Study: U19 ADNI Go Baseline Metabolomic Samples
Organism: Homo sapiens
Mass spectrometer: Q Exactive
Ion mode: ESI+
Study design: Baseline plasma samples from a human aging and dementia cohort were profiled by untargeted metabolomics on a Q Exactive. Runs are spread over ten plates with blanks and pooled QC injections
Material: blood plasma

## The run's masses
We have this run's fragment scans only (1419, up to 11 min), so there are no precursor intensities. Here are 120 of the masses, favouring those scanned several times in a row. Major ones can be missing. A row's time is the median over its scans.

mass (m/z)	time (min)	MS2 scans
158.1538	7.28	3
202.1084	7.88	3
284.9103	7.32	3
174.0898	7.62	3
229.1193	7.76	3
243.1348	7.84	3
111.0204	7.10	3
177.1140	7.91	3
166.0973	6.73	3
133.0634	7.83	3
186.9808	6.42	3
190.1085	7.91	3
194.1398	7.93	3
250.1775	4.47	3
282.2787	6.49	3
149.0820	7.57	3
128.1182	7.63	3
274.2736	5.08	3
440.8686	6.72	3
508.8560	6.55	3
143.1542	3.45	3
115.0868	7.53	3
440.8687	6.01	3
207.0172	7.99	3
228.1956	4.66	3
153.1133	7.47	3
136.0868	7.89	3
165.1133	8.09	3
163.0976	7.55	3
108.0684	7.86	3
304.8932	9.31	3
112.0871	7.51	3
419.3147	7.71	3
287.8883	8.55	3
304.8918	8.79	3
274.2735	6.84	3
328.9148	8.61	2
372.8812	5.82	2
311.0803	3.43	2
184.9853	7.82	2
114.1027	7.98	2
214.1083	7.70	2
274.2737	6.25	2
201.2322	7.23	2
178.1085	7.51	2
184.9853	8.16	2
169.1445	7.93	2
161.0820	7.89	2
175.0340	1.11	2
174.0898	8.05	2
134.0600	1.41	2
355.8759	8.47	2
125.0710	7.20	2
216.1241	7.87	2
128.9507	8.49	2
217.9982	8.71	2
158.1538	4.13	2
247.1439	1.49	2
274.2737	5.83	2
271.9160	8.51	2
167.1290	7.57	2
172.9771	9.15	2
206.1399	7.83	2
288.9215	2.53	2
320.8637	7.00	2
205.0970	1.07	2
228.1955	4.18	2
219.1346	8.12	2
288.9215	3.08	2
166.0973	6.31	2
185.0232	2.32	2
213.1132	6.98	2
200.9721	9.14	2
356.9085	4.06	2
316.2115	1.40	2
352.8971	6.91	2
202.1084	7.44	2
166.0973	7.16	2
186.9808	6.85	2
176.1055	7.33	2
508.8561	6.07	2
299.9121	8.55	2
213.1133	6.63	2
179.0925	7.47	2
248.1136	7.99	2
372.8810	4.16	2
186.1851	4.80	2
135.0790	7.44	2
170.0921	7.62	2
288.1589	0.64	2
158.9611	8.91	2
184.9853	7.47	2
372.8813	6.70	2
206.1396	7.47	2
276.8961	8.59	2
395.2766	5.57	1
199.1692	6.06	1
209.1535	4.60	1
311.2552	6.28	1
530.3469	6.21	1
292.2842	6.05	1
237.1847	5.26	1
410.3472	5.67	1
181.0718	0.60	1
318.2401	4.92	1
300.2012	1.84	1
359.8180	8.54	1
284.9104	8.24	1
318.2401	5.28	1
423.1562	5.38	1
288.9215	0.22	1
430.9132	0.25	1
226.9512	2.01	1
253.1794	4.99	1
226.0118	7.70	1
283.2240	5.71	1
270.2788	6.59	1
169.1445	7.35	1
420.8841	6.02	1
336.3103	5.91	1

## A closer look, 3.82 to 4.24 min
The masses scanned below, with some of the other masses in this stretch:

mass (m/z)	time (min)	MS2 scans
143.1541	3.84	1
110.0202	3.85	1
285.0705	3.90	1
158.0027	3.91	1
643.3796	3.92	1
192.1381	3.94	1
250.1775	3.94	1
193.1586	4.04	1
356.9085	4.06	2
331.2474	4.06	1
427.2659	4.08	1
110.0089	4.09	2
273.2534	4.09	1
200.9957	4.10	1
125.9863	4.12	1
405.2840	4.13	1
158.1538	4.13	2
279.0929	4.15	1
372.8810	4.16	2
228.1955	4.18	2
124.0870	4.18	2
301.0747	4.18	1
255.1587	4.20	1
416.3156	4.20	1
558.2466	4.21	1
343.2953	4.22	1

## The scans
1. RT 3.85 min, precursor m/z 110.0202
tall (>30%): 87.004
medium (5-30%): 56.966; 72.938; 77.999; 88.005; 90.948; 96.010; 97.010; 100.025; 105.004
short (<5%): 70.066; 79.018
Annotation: Likely inorganic or metal-containing ion. Estimated probability 0.91.

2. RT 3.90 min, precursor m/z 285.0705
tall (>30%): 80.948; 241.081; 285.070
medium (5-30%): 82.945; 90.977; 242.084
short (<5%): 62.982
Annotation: Likely inorganic or metal-containing ion. This scan alone may not settle the call. Estimated probability 0.78.

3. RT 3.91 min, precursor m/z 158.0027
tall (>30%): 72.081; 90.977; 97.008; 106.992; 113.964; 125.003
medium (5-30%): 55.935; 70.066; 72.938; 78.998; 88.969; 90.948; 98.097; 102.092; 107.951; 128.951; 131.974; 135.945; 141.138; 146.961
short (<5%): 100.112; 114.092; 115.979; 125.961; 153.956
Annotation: No annotation.

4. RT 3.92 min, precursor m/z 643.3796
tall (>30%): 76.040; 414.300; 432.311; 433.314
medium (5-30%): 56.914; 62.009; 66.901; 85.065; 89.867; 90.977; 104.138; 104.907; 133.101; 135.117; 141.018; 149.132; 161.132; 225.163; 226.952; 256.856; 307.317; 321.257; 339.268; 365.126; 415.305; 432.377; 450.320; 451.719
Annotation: Tentatively Glycochenodeoxycholic acid 3-glucuronide, CC(CCC(=O)NCC(=O)O)C1CCC2C3C(O)CC4CC(OC5OC(C(=O)O)C(O)C(O)C5O)CCC4(C)C3CCC12C or a related isomer (C32H51NO11, [M+NH4]+). Estimated probability 0.52.
Assigned peaks:
76.040 = C2H6NO2+
85.065 = C5H9O+
133.101 = C10H13+
135.117 = C10H15+
141.018 = C6H5O4+
149.132 = C11H17+
161.132 = C12H17+
321.257 = C24H33+
339.268 = C24H35O+
414.300 = C26H40NO3+
432.311 = C26H42NO4+
Chance of each structure for C32H51NO11 [M+NH4]+:
33% Glycochenodeoxycholic acid 3-glucuronide, CC(CCC(=O)NCC(=O)O)C1CCC2C3C(O)CC4CC(OC5OC(C(=O)O)C(O)C(O)C5O)CCC4(C)C3CCC12C
67% not listed

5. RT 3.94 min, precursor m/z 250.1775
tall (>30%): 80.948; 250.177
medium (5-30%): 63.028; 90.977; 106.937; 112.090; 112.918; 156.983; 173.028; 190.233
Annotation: Composition C13H25NNaO2+; not identified further. Another ion of the same compound would help confirm this.

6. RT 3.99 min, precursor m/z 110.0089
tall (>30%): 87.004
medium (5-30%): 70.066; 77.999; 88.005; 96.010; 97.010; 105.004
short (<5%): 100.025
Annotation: Probably not a sample metabolite as such: magnesium adduct ion, MgC3H4NO2+. Estimated probability 0.94.

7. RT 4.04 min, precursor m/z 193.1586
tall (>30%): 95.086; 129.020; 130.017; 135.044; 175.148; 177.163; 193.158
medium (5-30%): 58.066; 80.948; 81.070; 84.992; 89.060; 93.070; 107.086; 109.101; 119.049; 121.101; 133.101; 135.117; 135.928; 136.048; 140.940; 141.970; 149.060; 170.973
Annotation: Composition C13H21O+; not identified further. Possibly formed in the source. Some main peaks are unassigned, so the spectrum may be mixed.

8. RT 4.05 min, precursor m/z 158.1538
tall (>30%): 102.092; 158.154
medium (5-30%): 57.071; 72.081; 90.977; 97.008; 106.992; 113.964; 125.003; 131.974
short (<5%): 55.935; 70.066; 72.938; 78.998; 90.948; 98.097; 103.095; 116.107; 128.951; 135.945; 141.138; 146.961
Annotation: Composition C9H20NO+; not identified further.

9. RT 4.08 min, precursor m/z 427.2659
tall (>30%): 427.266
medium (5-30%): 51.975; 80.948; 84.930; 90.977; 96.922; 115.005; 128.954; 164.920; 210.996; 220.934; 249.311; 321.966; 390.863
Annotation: Composition C21H40NaO7+; not identified further. Another ion of the same compound would help confirm this.

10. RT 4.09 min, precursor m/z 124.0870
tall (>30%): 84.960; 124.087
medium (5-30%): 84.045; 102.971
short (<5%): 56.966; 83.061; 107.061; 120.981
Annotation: Tentative composition C6H10N3+. This spectrum alone may not be enough to confirm it.

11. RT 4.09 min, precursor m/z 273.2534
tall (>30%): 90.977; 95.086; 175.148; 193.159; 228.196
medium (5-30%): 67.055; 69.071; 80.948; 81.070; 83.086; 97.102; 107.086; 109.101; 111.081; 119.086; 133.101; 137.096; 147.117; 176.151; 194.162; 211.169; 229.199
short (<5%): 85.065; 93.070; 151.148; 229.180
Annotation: Mass differences fit C2H7N to 228.196. Low-mass fragments fit 97.102 C7H13+, 83.086 C6H11+. Ranked ion formulas (unconfirmed): C15H33N2O2+ 0.21.

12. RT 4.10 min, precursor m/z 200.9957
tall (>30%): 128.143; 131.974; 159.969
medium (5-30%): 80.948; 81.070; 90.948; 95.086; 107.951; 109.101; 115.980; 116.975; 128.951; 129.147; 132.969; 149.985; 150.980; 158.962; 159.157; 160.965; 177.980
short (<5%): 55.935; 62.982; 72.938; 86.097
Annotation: Likely inorganic or metal-containing ion. Estimated probability 0.80.

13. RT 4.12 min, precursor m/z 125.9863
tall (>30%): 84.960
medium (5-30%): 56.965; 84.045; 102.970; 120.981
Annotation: Probably not a sample metabolite as such: calcium adduct ion, CaC3H4NO2+. Estimated probability 0.65.

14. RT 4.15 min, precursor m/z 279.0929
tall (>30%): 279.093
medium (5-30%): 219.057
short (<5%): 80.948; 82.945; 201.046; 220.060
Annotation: Tentative composition C18H16OP+.

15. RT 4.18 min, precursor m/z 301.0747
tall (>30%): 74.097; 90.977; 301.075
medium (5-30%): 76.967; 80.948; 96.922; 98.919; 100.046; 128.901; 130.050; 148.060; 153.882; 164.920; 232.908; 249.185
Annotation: Composition C18H15NaOP+; not identified further. Another ion of the same compound would help confirm this. Some main peaks are unassigned, so the spectrum may be mixed.

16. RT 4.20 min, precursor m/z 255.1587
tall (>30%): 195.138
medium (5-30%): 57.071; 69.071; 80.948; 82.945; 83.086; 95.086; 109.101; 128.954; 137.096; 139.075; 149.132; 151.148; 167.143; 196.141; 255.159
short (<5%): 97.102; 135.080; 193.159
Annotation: Likely formula C14H22O4 ([M+H]+, ion C14H23O4+). Estimated probability 0.89.
Assigned peaks:
57.071 = C4H9+
69.071 = C5H9+
83.086 = C6H11+
95.086 = C7H11+
97.102 = C7H13+
109.101 = C8H13+
135.080 = C9H11O+
137.096 = C9H13O+
139.075 = C8H11O2+
149.132 = C11H17+
151.148 = C11H19+
167.143 = C11H19O+
193.159 = C13H21O+
195.138 = C12H19O2+
255.159 = precursor

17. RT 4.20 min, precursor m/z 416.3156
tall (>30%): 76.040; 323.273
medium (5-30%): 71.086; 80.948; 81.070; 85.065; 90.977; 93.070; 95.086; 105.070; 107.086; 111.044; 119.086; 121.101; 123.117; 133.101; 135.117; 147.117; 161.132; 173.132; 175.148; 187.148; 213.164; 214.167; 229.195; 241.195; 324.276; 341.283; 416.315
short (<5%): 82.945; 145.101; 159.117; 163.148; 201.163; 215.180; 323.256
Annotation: Likely Glycolithocholic acid, CC(CCC(=O)NCC(=O)O)C1CCC2C3CCC4CC(O)CCC4(C)C3CCC12C or a close isomer (C26H43NO4, [M+H-H2O]+). Estimated probability 0.88. Likely class: Steroids and steroid derivatives.
Assigned peaks:
71.086 = C5H11+
76.040 = C2H6NO2+
81.070 = C6H9+
85.065 = C5H9O+
93.070 = C7H9+
95.086 = C7H11+
105.070 = C8H9+
107.086 = C8H11+
111.044 = C6H7O2+
119.086 = C9H11+
121.101 = C9H13+
123.117 = C9H15+
133.101 = C10H13+
135.117 = C10H15+
145.101 = C11H13+
147.117 = C11H15+
159.117 = C12H15+
161.132 = C12H17+
163.148 = C12H19+
173.132 = C13H17+
175.148 = C13H19+
187.148 = C14H19+
201.163 = C15H21+
213.164 = C16H21+
215.180 = C16H23+
229.195 = C17H25+
241.195 = C18H25+
323.273 = C24H35+
341.283 = C24H37O+
416.315 = precursor
Chance of each structure:
49% Glycolithocholic acid, CC(CCC(=O)NCC(=O)O)C1CCC2C3CCC4CC(O)CCC4(C)C3CCC12C as [M+H-H2O]+
3% CC(CCC(=O)NCC(=O)O)C1CCC2C3CCC4CC=CCC4(C)C3CCC12C as [M+H]+ (in silico)
48% not listed

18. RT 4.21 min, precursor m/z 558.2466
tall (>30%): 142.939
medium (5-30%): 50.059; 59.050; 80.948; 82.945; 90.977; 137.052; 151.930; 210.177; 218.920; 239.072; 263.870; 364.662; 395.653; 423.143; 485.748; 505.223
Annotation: Tentative composition C27H45NO5PS2+. Estimated probability 0.67.
Assigned peaks:
59.050 = C3H7O+
423.143 = C18H32O5PS2+

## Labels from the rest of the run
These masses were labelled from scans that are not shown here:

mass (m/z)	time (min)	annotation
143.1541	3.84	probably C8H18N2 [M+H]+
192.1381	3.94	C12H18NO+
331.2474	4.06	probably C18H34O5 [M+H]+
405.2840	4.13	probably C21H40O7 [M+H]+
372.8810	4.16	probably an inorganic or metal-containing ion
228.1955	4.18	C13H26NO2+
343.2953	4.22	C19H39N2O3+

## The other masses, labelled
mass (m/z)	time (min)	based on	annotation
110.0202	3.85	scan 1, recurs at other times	probably an inorganic or metal-containing ion (perhaps background, or a peak's tail)
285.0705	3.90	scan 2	probably an inorganic or metal-containing ion
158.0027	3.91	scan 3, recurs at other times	unassigned (perhaps background, or a peak's tail)
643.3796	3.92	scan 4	tentatively Glycochenodeoxycholic acid 3-glucuronide or an isomer, C32H51NO11 [M+NH4]+
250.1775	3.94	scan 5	probably C13H25NNaO2+
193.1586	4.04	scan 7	probably C13H21O+ (the spectrum may be mixed)
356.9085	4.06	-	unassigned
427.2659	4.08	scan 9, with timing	probably [M+Na]+ of the molecule that gives 405.2840 (C21H40O7)
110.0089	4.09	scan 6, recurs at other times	probably a magnesium adduct ion (perhaps background, or a peak's tail)
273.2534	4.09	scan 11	unassigned
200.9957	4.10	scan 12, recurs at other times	probably an inorganic or metal-containing ion (perhaps background, or a peak's tail)
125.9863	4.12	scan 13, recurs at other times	probably a calcium adduct ion (perhaps background, or a peak's tail)
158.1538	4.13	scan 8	probably C9H20NO+
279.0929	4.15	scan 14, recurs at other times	tentatively C18H16OP+ (perhaps background, or a peak's tail)
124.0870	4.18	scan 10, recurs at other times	tentatively C6H10N3+ (perhaps background, or a peak's tail)
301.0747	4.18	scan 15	probably C18H15NaOP+ (the spectrum may be mixed)
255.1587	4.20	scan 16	probably C14H22O4 [M+H]+
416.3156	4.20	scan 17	likely Glycolithocholic acid or an isomer, C26H43NO4 [M+H-H2O]+
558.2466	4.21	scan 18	tentatively C27H45NO5PS2+

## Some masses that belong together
- At 4.13 min, 2 masses probably come from one molecule, C21H40O7: 405.2840 [M+H]+ and 427.2659 [M+Na]+.